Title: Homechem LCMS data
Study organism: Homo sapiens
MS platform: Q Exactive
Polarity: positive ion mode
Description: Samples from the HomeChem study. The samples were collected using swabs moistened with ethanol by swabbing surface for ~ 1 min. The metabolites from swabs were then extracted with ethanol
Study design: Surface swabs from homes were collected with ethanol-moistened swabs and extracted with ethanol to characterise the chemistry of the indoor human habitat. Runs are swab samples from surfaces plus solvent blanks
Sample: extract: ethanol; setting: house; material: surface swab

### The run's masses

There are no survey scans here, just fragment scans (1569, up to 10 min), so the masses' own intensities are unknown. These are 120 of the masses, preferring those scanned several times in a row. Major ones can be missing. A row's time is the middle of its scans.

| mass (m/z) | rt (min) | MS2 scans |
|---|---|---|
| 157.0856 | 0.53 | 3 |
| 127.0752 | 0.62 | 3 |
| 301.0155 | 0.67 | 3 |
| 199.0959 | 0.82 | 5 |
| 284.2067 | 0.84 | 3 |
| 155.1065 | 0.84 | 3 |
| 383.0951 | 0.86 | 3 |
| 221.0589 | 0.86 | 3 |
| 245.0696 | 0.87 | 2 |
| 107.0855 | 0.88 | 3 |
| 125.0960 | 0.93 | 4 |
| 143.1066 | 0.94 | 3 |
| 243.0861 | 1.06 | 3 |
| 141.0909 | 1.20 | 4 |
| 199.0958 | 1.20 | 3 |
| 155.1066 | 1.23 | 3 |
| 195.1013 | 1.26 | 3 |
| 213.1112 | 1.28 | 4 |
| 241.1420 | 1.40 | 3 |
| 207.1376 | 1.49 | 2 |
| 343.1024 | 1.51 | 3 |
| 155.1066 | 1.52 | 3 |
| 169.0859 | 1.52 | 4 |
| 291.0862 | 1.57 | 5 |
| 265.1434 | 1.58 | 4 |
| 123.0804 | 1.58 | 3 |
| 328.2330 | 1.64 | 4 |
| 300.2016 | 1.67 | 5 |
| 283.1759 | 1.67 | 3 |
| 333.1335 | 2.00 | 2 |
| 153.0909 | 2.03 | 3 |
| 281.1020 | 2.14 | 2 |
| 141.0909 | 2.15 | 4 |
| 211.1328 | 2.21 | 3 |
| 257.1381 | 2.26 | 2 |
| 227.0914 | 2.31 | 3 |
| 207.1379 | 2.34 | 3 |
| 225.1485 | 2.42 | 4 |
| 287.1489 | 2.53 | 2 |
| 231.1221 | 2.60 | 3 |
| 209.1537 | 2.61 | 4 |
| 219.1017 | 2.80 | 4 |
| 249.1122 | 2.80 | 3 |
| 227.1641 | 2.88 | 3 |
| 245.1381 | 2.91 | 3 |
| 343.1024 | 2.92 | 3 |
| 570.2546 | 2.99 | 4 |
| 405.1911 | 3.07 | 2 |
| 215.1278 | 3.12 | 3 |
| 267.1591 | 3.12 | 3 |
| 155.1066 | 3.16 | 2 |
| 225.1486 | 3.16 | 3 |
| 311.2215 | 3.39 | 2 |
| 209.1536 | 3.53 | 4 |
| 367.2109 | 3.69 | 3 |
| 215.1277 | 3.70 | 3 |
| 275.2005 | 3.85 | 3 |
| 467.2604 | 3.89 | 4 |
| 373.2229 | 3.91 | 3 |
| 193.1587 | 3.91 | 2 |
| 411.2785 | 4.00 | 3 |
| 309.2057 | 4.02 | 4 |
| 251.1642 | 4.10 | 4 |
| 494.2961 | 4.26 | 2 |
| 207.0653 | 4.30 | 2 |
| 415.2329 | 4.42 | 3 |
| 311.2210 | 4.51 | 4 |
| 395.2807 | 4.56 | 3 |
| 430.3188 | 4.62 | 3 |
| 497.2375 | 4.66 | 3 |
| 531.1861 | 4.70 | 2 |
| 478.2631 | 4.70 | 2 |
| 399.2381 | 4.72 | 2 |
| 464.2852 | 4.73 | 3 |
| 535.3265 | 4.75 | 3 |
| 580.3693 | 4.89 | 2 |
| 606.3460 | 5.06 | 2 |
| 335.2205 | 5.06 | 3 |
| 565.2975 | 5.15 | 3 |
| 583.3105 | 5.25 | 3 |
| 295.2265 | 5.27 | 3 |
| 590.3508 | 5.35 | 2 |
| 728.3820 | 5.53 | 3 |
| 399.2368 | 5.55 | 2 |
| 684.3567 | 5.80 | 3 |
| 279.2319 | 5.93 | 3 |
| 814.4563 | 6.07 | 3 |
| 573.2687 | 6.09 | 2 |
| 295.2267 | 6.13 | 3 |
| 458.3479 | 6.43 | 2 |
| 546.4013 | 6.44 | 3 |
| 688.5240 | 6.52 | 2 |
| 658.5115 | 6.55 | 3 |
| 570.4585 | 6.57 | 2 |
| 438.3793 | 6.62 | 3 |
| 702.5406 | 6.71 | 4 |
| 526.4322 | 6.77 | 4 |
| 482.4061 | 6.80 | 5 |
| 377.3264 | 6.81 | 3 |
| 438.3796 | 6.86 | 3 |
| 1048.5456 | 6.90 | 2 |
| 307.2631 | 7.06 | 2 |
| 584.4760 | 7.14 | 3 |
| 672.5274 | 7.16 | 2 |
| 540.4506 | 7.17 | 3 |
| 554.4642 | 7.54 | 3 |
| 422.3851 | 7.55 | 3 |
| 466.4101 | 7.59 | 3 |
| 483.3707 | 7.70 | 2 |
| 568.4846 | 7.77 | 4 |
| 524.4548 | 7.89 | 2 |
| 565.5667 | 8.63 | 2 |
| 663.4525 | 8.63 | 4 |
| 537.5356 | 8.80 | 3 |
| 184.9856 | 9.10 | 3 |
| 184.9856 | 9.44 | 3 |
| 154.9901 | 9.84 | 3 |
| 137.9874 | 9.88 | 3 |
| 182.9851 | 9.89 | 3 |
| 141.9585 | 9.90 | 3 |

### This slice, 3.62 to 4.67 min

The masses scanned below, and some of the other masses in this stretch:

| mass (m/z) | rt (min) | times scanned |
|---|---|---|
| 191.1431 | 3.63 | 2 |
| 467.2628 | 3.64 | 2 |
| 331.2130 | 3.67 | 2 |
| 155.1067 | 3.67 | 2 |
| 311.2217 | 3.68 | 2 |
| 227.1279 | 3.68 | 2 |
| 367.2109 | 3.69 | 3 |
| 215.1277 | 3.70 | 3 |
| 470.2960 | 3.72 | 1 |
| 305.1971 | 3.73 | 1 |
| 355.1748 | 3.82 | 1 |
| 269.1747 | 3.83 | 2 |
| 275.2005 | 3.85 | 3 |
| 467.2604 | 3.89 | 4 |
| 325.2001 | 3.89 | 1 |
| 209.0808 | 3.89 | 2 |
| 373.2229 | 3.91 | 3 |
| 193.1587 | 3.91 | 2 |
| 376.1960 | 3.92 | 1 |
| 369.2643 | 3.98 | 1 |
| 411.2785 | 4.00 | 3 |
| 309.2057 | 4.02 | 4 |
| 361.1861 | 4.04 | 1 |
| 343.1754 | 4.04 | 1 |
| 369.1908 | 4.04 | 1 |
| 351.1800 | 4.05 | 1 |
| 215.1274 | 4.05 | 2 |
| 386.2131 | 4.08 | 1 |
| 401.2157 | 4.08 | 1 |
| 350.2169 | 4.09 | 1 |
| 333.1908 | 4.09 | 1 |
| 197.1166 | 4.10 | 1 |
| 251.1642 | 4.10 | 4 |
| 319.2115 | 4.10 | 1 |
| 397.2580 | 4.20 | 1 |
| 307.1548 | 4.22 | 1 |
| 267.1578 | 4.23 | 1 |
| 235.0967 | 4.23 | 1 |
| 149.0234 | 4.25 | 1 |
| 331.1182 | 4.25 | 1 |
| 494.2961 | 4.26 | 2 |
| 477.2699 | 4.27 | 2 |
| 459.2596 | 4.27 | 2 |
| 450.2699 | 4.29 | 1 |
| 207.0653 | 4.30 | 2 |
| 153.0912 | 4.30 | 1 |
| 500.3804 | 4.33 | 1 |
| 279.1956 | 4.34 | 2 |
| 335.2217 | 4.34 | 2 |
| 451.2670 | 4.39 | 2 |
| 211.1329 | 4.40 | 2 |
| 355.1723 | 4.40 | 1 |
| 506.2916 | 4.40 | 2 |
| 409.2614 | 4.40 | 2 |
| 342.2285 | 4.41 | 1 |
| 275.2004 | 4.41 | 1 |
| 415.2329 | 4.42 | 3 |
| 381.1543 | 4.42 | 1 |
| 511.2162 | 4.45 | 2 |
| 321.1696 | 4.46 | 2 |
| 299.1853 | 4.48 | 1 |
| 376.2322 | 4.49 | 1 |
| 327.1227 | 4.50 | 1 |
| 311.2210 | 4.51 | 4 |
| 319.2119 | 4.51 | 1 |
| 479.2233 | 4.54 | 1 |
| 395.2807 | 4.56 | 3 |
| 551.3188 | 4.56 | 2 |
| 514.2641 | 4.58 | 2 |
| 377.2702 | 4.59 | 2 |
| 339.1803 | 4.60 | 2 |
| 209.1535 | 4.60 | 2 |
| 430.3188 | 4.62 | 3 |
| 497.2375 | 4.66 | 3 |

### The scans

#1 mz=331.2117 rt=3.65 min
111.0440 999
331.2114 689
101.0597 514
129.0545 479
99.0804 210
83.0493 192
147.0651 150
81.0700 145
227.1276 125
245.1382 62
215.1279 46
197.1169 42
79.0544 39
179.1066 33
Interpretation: The ion is C17H31O6+. Estimated probability 0.99. Likely class: Fatty Acyls.
Assigned peaks:
- 331.2114: C17H31O6+ (precursor)
- 245.1382: C12H21O5+ (C5H10O lost)
- 227.1276: C12H19O4+
- 215.1279: C11H19O4+
- 197.1169: C11H17O3+
- 147.0651: C6H11O4+
- 129.0545: C6H9O3+
- 111.0440: C6H7O2+
- 101.0597: C5H9O2+
- 99.0804: C6H11O+
- 83.0493: C5H7O+
- 81.0700: C6H9+

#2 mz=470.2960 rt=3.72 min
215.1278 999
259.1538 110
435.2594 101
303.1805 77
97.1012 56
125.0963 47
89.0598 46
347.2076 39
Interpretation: Ion C21H44NO10+, likely [M+NH4]+ of C21H40O10; structure open. Estimated probability 0.98.
Structure candidates for C21H40O10 [M+NH4]+, most likely first:
- O=C(O)CCCCCCCC(=O)OCCOCCOCCOCCOCCOCCO (in silico) (21%)
- none of these (79%)
Assigned peaks:
- 435.2594: C21H39O9+ (H2O + NH3 lost)
- 215.1278: C11H19O4+
- 125.0963: C8H13O+
- 97.1012: C7H13+
- 89.0598: C4H9O2+

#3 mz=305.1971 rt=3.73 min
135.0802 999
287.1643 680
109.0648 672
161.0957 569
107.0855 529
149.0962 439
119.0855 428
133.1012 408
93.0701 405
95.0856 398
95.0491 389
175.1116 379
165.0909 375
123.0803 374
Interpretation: Ion formula probably C15H29O6+. This ion alone may not settle the call. Estimated probability 0.60.
Assigned peaks:
- 175.1116: C12H15O+
- 165.0909: C10H13O2+
- 161.0957: C11H13O+
- 149.0962: C10H13O+
- 135.0802: C9H11O+
- 133.1012: C10H13+
- 123.0803: C8H11O+
- 119.0855: C9H11+
- 109.0648: C7H9O+
- 107.0855: C8H11+
- 95.0856: C7H11+
- 95.0491: C6H7O+
- 93.0701: C7H9+

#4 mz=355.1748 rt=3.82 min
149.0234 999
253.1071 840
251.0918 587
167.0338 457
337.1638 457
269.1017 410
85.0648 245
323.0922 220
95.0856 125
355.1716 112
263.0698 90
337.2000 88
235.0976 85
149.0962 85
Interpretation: Ion C18H27O7+, likely [M+H]+ of C18H26O7; structure open. Estimated probability 0.97. Likely class: Benzene and substituted derivatives.
Assigned peaks:
- 355.1716: C18H27O7+ (precursor)
- 337.1638: C18H25O6+ (H2O lost)
- 269.1017: C13H17O6+ (C5H10O lost)
- 253.1071: C13H17O5+
- 251.0918: C13H15O5+
- 167.0338: C8H7O4+
- 149.0962: C10H13O+
- 149.0234: C8H5O3+
- 95.0856: C7H11+
- 85.0648: C5H9O+

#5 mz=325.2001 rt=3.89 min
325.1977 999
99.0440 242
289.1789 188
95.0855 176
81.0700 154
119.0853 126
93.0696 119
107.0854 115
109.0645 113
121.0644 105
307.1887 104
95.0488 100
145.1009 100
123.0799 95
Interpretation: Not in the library, but it fragments like 3-[4-methyl-1-(2-methylpropanoyl)-3-oxocyclohexyl]butanoic acid (CC(C)C(=O)C1(C(C)CC(=O)O)CCC(C)C(=O)C1) offset by +56.0262 = +C3H4O. 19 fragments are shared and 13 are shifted. Ion C18H29O5+, neutral C18H28O5. The scaffold is a hypothesis.
Assigned peaks:
- 325.1977: C18H29O5+ (precursor)
- 145.1009: C11H13+
- 123.0799: C8H11O+
- 121.0644: C8H9O+
- 119.0853: C9H11+
- 109.0645: C7H9O+
- 107.0854: C8H11+
- 99.0440: C5H7O2+
- 95.0855: C7H11+
- 95.0488: C6H7O+
- 93.0696: C7H9+
- 81.0700: C6H9+

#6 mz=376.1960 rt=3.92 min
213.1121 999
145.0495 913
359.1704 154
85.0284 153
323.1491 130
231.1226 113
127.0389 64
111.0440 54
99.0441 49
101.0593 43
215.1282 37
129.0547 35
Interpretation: Ion C17H30NO8+, likely [M+NH4]+ of C17H26O8; structure open. Estimated probability 0.97.
Assigned peaks:
- 359.1704: C17H27O8+ (NH3 lost)
- 323.1491: C17H23O6+ (2 H2O + NH3 lost)
- 231.1226: C11H19O5+
- 213.1121: C11H17O4+
- 145.0495: C6H9O4+
- 127.0389: C6H7O3+
- 111.0440: C6H7O2+
- 101.0593: C5H9O2+
- 99.0441: C5H7O2+
- 85.0284: C4H5O2+

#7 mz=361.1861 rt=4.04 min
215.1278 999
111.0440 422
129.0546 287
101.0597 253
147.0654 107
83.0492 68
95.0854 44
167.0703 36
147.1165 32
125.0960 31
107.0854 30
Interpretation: Ion C17H29O8+, likely [M+H]+ of C17H28O8; structure open. Estimated probability 0.94. Likely class: Carboxylic acids and derivatives.
Structure candidates for C17H28O8 [M+H]+, most likely first:
- CC(C)(COC(=O)CCCCC(=O)O)COC(=O)CCCCC(=O)O (46%)
- 6-[5-(5-carboxypentanoyloxy)pentoxy]-6-oxohexanoic acid, O=C(O)CCCCC(=O)OCCCCCOC(=O)CCCCC(=O)O (10%)
- 6-[3-(5-carboxypentanoyloxy)pentoxy]-6-oxohexanoic acid, CCC(CCOC(=O)CCCCC(=O)O)OC(=O)CCCCC(=O)O (9%)
- 6-[2-(5-carboxypentanoyloxy)pentoxy]-6-oxohexanoic acid, CCCC(COC(=O)CCCCC(=O)O)OC(=O)CCCCC(=O)O (5%)
- 6-[4-(5-carboxypentanoyloxy)pentoxy]-6-oxohexanoic acid, CC(CCCOC(=O)CCCCC(=O)O)OC(=O)CCCCC(=O)O (4%)
- none of these (26%)
Assigned peaks:
- 215.1278: C11H19O4+
- 147.0654: C6H11O4+
- 129.0546: C6H9O3+
- 111.0440: C6H7O2+
- 101.0597: C5H9O2+
- 95.0854: C7H11+
- 83.0492: C5H7O+

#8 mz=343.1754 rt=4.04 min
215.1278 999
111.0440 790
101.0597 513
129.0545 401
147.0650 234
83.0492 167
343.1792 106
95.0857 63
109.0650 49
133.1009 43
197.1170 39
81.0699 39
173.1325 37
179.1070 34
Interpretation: Elutes with scan 7, and the two masses fit one molecule, C17H28O8, as [M+H]+ there and [M+H-H2O]+ here. That would make the ion C17H27O7+.
Assigned peaks:
- 343.1792: C17H27O7+ (precursor)
- 215.1278: C11H19O4+
- 147.0650: C6H11O4+
- 133.1009: C10H13+
- 129.0545: C6H9O3+
- 111.0440: C6H7O2+
- 109.0650: C7H9O+
- 101.0597: C5H9O2+
- 95.0857: C7H11+
- 83.0492: C5H7O+

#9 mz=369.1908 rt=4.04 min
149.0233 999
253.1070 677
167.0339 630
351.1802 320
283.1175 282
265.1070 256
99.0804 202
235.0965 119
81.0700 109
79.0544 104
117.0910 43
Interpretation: The ion is C19H29O7+. Estimated probability 0.98. Likely class: Benzene and substituted derivatives.
Assigned peaks:
- 351.1802: C19H27O6+ (H2O lost)
- 283.1175: C14H19O6+ (C5H10O lost)
- 265.1070: C14H17O5+
- 253.1070: C13H17O5+
- 235.0965: C13H15O4+
- 167.0339: C8H7O4+
- 149.0233: C8H5O3+
- 117.0910: C6H13O2+
- 99.0804: C6H11O+
- 81.0700: C6H9+
- 79.0544: C6H7+

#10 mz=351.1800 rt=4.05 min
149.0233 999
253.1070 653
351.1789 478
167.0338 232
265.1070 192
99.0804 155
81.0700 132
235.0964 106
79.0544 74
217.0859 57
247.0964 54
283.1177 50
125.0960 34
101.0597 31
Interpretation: Ion formula probably C19H27O6+. Estimated probability 0.63.
Assigned peaks:
- 351.1789: C19H27O6+ (precursor)
- 283.1177: C14H19O6+ (C5H8 lost)
- 265.1070: C14H17O5+ (C5H10O lost)
- 253.1070: C13H17O5+ (C6H10O lost)
- 247.0964: C14H15O4+
- 235.0964: C13H15O4+
- 217.0859: C13H13O3+
- 167.0338: C8H7O4+
- 149.0233: C8H5O3+
- 99.0804: C6H11O+
- 81.0700: C6H9+
- 79.0544: C6H7+

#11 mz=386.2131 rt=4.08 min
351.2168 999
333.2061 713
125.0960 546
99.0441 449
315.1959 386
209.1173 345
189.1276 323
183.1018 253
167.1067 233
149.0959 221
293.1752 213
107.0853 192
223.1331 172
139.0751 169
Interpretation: Fragments with one fitting formula: 167.1067 C10H15O2+, 149.0959 C10H13O+, 125.0960 C8H13O+, 107.0853 C8H11+, 99.0441 C5H7O2+. Formula: undetermined. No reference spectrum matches.

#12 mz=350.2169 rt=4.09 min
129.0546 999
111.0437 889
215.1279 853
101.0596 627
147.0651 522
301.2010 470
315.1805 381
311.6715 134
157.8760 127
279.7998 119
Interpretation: Ion C16H32NO7+, likely [M+NH4]+ of C16H28O7; structure open. Estimated probability 0.92.
Assigned peaks:
- 315.1805: C16H27O6+ (H2O + NH3 lost)
- 215.1279: C11H19O4+
- 147.0651: C6H11O4+
- 129.0546: C6H9O3+
- 111.0437: C6H7O2+
- 101.0596: C5H9O2+

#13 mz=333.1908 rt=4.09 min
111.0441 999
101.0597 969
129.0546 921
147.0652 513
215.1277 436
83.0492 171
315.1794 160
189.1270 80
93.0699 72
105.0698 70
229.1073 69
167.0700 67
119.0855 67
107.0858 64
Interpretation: Appears at about the same time as scan 12, and together they fit one molecule, C16H28O7, as [M+NH4]+ there and [M+H]+ here. That would make the ion C16H29O7+.
Assigned peaks:
- 315.1794: C16H27O6+ (H2O lost)
- 229.1073: C11H17O5+
- 215.1277: C11H19O4+
- 189.1270: C13H17O+
- 167.0700: C9H11O3+
- 147.0652: C6H11O4+
- 129.0546: C6H9O3+
- 119.0855: C9H11+
- 111.0441: C6H7O2+
- 107.0858: C8H11+
- 105.0698: C8H9+
- 101.0597: C5H9O2+
- 93.0699: C7H9+
- 83.0492: C5H7O+

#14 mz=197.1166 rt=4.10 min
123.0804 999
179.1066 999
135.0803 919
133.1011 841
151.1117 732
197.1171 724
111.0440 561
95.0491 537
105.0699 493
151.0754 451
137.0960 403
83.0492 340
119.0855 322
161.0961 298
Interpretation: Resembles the [M+H-H2O]+ spectrum of 3-hydroxy-4-decenoic acid (CCCCCC=CC(O)CC(=O)O, m/z 169.1223); the precursor differs by +CO. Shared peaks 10, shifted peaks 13. That gives C11H17O3+. The scaffold is a hypothesis.
Assigned peaks:
- 197.1171: C11H17O3+ (precursor)
- 179.1066: C11H15O2+ (H2O lost)
- 161.0961: C11H13O+ (2 H2O lost)
- 151.1117: C10H15O+ (CH2O2 lost)
- 151.0754: C9H11O2+ (C2H6O lost)
- 137.0960: C9H13O+ (C2H4O2 lost)
- 135.0803: C9H11O+ (C2H6O2 lost)
- 133.1011: C10H13+ (CH2O2 + H2O lost)
- 123.0804: C8H11O+ (C3H6O2 lost)
- 111.0440: C6H7O2+ (C5H10O lost)
- 105.0699: C8H9+ (C3H8O3 lost)
- 95.0491: C6H7O+
- 83.0492: C5H7O+

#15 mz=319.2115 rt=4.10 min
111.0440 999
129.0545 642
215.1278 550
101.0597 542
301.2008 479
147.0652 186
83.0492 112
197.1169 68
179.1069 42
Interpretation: Ion C16H31O6+, likely [M+H]+ of C16H30O6; structure open. Estimated probability 1.00. Likely class: Fatty Acyls.
Structure candidates for C16H30O6 [M+H]+, most likely first:
- bis(3-hydroxy-2,2-dimethylpropyl) hexanedioate, CC(C)(CO)COC(=O)CCCCC(=O)OCC(C)(C)CO (21%)
- bis(5-hydroxypentyl) hexanedioate, O=C(CCCCC(=O)OCCCCCO)OCCCCCO (5%)
- none of these (74%)
Assigned peaks:
- 301.2008: C16H29O5+ (H2O lost)
- 215.1278: C11H19O4+
- 147.0652: C6H11O4+
- 129.0545: C6H9O3+
- 111.0440: C6H7O2+
- 101.0597: C5H9O2+
- 83.0492: C5H7O+

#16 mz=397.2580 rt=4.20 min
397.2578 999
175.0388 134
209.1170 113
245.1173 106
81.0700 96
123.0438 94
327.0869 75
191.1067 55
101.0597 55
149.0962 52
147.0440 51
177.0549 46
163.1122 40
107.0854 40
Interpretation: The ion is C22H37O6+. This ion alone may not settle the call. Estimated probability 0.92.
Assigned peaks:
- 397.2578: C22H37O6+ (precursor)
- 209.1170: C12H17O3+
- 191.1067: C12H15O2+
- 177.0549: C10H9O3+
- 175.0388: C10H7O3+
- 163.1122: C11H15O+
- 149.0962: C10H13O+
- 147.0440: C9H7O2+
- 123.0438: C7H7O2+
- 107.0854: C8H11+
- 101.0597: C5H9O2+
- 81.0700: C6H9+

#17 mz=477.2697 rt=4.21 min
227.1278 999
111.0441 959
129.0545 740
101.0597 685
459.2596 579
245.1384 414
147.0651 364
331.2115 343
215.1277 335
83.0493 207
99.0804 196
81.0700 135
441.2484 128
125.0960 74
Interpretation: The ion is C23H41O10+. Estimated probability 0.98.
Assigned peaks:
- 459.2596: C23H39O9+ (H2O lost)
- 441.2484: C23H37O8+ (2 H2O lost)
- 331.2115: C17H31O6+
- 245.1384: C12H21O5+
- 227.1278: C12H19O4+
- 215.1277: C11H19O4+
- 147.0651: C6H11O4+
- 129.0545: C6H9O3+
- 125.0960: C8H13O+
- 111.0441: C6H7O2+
- 101.0597: C5H9O2+
- 99.0804: C6H11O+
- 83.0493: C5H7O+
- 81.0700: C6H9+

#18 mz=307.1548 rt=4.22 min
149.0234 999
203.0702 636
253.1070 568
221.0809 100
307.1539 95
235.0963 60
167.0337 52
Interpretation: The ion is C17H23O5+. Estimated probability 0.99. Likely class: Benzene and substituted derivatives.
Assigned peaks:
- 307.1539: C17H23O5+ (precursor)
- 253.1070: C13H17O5+ (C4H6 lost)
- 235.0963: C13H15O4+ (C4H8O lost)
- 221.0809: C12H13O4+ (C5H10O lost)
- 203.0702: C12H11O3+
- 167.0337: C8H7O4+
- 149.0234: C8H5O3+

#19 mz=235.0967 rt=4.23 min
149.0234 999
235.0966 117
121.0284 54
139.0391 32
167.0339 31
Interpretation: Ion C13H15O4+, likely [M+H]+ of C13H14O4; structure open. Estimated probability 0.77.
Structure candidates for C13H14O4 [M+H]+, most likely first:
- 4,4-dimethyl-3,5-dihydro-2,6-benzodioxonine-1,7-dione, CC1(C)COC(=O)c2ccccc2C(=O)OC1 (14%)
- none of these (86%)
Assigned peaks:
- 235.0966: C13H15O4+ (precursor)
- 149.0234: C8H5O3+ (C5H10O lost)
- 121.0284: C7H5O2+

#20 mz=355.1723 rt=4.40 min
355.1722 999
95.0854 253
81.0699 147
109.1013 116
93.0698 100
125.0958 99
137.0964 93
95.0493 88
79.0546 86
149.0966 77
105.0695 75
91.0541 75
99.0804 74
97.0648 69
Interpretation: Ion formula probably C16H28NaO7+. This ion alone may not settle the call. Estimated probability 0.77.
Assigned peaks:
- 355.1722: C16H28NaO7+ (precursor)
- 149.0966: C10H13O+
- 137.0964: C9H13O+
- 125.0958: C8H13O+
- 109.1013: C8H13+
- 105.0695: C8H9+
- 99.0804: C6H11O+
- 97.0648: C6H9O+
- 95.0854: C7H11+
- 95.0493: C6H7O+
- 93.0698: C7H9+
- 91.0541: C7H7+
- 81.0699: C6H9+
- 79.0546: C6H7+

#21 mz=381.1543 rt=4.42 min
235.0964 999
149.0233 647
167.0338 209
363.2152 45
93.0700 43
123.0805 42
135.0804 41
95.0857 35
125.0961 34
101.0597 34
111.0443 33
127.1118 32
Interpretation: Ion formula probably C19H25O8+. Estimated probability 0.77.
Assigned peaks:
- 235.0964: C13H15O4+
- 167.0338: C8H7O4+
- 149.0233: C8H5O3+
- 135.0804: C9H11O+
- 123.0805: C8H11O+
- 93.0700: C7H9+

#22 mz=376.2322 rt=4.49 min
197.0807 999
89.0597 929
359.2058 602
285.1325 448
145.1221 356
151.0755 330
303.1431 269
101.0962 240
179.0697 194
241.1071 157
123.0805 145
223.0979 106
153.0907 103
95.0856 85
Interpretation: Ion C18H34NO7+, likely [M+NH4]+ of C18H30O7; structure open. Estimated probability 0.98.
Assigned peaks:
- 359.2058: C18H31O7+ (NH3 lost)
- 303.1431: C14H23O7+ (C4H11N lost)
- 197.0807: C10H13O4+
- 179.0697: C10H11O3+
- 153.0907: C9H13O2+
- 151.0755: C9H11O2+
- 145.1221: C8H17O2+
- 123.0805: C8H11O+
- 101.0962: C6H13O+
- 95.0856: C7H11+
- 89.0597: C4H9O2+

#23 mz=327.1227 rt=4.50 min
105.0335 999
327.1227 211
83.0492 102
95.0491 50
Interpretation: The ion is C19H19O5+. Estimated probability 1.00. Likely class: Benzene and substituted derivatives.
Assigned peaks:
- 327.1227: C19H19O5+ (precursor)
- 105.0335: C7H5O+
- 95.0491: C6H7O+
- 83.0492: C5H7O+

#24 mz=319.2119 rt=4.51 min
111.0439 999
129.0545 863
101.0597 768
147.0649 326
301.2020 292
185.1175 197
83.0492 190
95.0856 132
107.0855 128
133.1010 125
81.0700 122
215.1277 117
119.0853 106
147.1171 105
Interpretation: The ion is C16H31O6+. This ion alone may not settle the call. Estimated probability 0.93.
Assigned peaks:
- 215.1277: C11H19O4+
- 185.1175: C10H17O3+
- 147.1171: C11H15+
- 147.0649: C6H11O4+
- 133.1010: C10H13+
- 129.0545: C6H9O3+
- 119.0853: C9H11+
- 111.0439: C6H7O2+
- 107.0855: C8H11+
- 101.0597: C5H9O2+
- 95.0856: C7H11+
- 83.0492: C5H7O+
- 81.0700: C6H9+

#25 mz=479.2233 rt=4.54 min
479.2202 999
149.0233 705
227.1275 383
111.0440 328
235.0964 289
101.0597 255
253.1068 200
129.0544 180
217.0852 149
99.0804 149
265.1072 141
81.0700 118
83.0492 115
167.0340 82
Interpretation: Fragments with one fitting formula: 129.0544 C6H9O3+, 111.0440 C6H7O2+, 101.0597 C5H9O2+, 99.0804 C6H11O+, 83.0492 C5H7O+, 81.0700 C6H9+. Formula: undetermined. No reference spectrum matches.

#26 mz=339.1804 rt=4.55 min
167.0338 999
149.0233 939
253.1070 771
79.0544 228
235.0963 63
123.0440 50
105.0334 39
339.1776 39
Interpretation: The ion is C18H27O6+. Estimated probability 1.00. Likely class: Benzene and substituted derivatives.
Assigned peaks:
- 339.1776: C18H27O6+ (precursor)
- 253.1070: C13H17O5+ (C5H10O lost)
- 235.0963: C13H15O4+
- 167.0338: C8H7O4+
- 149.0233: C8H5O3+
- 123.0440: C7H7O2+
- 79.0544: C6H7+

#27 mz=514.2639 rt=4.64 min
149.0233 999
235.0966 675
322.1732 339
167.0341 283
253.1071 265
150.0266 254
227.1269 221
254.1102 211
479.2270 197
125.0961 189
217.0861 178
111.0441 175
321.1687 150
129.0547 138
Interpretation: Ion C25H40NO10+, likely [M+NH4]+ of C25H36O10; structure open. This scan alone may not settle the call. Estimated probability 0.82.
Assigned peaks:
- 479.2270: C25H35O9+ (H2O + NH3 lost)
- 321.1687: C18H25O5+
- 253.1071: C13H17O5+
- 235.0966: C13H15O4+
- 227.1269: C12H19O4+
- 217.0861: C13H13O3+
- 167.0341: C8H7O4+
- 149.0233: C8H5O3+
- 129.0547: C6H9O3+
- 125.0961: C8H13O+
- 111.0441: C6H7O2+

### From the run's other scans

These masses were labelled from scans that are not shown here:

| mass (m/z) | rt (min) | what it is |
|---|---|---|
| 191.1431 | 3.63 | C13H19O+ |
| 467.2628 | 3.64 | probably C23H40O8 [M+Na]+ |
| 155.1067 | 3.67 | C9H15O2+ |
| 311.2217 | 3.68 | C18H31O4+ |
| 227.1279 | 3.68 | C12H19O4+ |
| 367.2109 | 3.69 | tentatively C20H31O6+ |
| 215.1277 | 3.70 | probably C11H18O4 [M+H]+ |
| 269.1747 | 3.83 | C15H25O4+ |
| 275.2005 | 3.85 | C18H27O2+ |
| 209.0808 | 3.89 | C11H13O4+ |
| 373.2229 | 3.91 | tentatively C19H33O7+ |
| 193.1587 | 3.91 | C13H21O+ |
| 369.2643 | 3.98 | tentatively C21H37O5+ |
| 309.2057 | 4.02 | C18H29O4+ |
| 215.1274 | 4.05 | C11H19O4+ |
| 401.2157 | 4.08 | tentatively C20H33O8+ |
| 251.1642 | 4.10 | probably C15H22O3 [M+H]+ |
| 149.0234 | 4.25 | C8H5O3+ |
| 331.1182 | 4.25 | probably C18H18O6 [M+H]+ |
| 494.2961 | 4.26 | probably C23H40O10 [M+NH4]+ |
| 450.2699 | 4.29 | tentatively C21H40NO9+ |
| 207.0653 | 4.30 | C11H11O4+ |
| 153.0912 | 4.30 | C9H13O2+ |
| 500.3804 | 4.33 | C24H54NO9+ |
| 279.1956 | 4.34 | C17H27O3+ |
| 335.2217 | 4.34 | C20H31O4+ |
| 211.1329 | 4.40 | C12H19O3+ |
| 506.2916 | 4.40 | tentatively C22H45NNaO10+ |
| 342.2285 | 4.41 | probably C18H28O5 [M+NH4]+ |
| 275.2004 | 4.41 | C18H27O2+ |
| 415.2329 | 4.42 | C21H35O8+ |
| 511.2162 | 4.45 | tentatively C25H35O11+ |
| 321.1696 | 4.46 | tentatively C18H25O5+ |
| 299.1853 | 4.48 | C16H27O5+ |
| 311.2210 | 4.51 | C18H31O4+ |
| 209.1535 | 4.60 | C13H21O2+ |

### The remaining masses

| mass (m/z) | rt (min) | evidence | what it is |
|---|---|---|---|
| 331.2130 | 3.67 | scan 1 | C17H31O6+ |
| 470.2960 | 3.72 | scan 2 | probably C21H40O10 [M+NH4]+ |
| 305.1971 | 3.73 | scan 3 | tentatively C15H29O6+ |
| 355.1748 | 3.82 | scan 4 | probably C18H26O7 [M+H]+ |
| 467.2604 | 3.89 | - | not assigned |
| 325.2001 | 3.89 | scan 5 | C18H29O5+ |
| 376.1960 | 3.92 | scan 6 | probably C17H26O8 [M+NH4]+ |
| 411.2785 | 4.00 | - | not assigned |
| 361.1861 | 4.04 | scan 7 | probably C17H28O8 [M+H]+ |
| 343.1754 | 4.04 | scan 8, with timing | probably [M+H-H2O]+ of the molecule that gives 361.1861 (C17H28O8) |
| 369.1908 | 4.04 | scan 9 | C19H29O7+ |
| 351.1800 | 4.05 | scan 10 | tentatively C19H27O6+ |
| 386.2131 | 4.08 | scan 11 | not assigned |
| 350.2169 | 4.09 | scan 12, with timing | probably [M+NH4]+ of the molecule that gives 333.1908 (C16H28O7) |
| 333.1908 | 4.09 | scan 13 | probably C16H28O7 [M+H]+ |
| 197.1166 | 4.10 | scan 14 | C11H17O3+ |
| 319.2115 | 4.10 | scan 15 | probably C16H30O6 [M+H]+ |
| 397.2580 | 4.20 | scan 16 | probably C22H37O6+ |
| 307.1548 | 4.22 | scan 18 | C17H23O5+ |
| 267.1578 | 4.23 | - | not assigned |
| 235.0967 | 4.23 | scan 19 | probably C13H14O4 [M+H]+ |
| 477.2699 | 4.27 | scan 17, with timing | probably [M+H]+ of the molecule that gives 494.2961 (C23H40O10) |
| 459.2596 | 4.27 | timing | probably [M+H-H2O]+ of the molecule that gives 494.2961 (C23H40O10) |
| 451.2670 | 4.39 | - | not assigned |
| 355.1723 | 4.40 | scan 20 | tentatively C16H28NaO7+ |
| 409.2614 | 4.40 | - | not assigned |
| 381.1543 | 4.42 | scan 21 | tentatively C19H25O8+ |
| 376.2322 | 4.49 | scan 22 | probably C18H30O7 [M+NH4]+ |
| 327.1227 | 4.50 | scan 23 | C19H19O5+ |
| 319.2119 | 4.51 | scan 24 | probably C16H31O6+ |
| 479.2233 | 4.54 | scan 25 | not assigned |
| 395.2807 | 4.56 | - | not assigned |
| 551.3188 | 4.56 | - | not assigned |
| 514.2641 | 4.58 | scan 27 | probably C25H36O10 [M+NH4]+ |
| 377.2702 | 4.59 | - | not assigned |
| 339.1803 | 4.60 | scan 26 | C18H27O6+ |
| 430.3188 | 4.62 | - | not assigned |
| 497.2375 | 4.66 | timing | probably [M+H]+ of the molecule that gives 514.2641 (C25H36O10) |

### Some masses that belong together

- At 4.04 min, 2 masses probably come from one molecule, C17H28O8: 361.1861 [M+H]+ and 343.1754 [M+H-H2O]+.
- At 4.09 min, 2 masses probably come from one molecule, C16H28O7: 333.1908 [M+H]+ and 350.2169 [M+NH4]+.
- At 4.26 min, 3 masses probably come from one molecule, C23H40O10: 494.2961 [M+NH4]+, 477.2699 [M+H]+ and 459.2596 [M+H-H2O]+.
- At 4.58 min, 2 masses probably come from one molecule, C25H36O10: 514.2641 [M+NH4]+ and 497.2375 [M+H]+.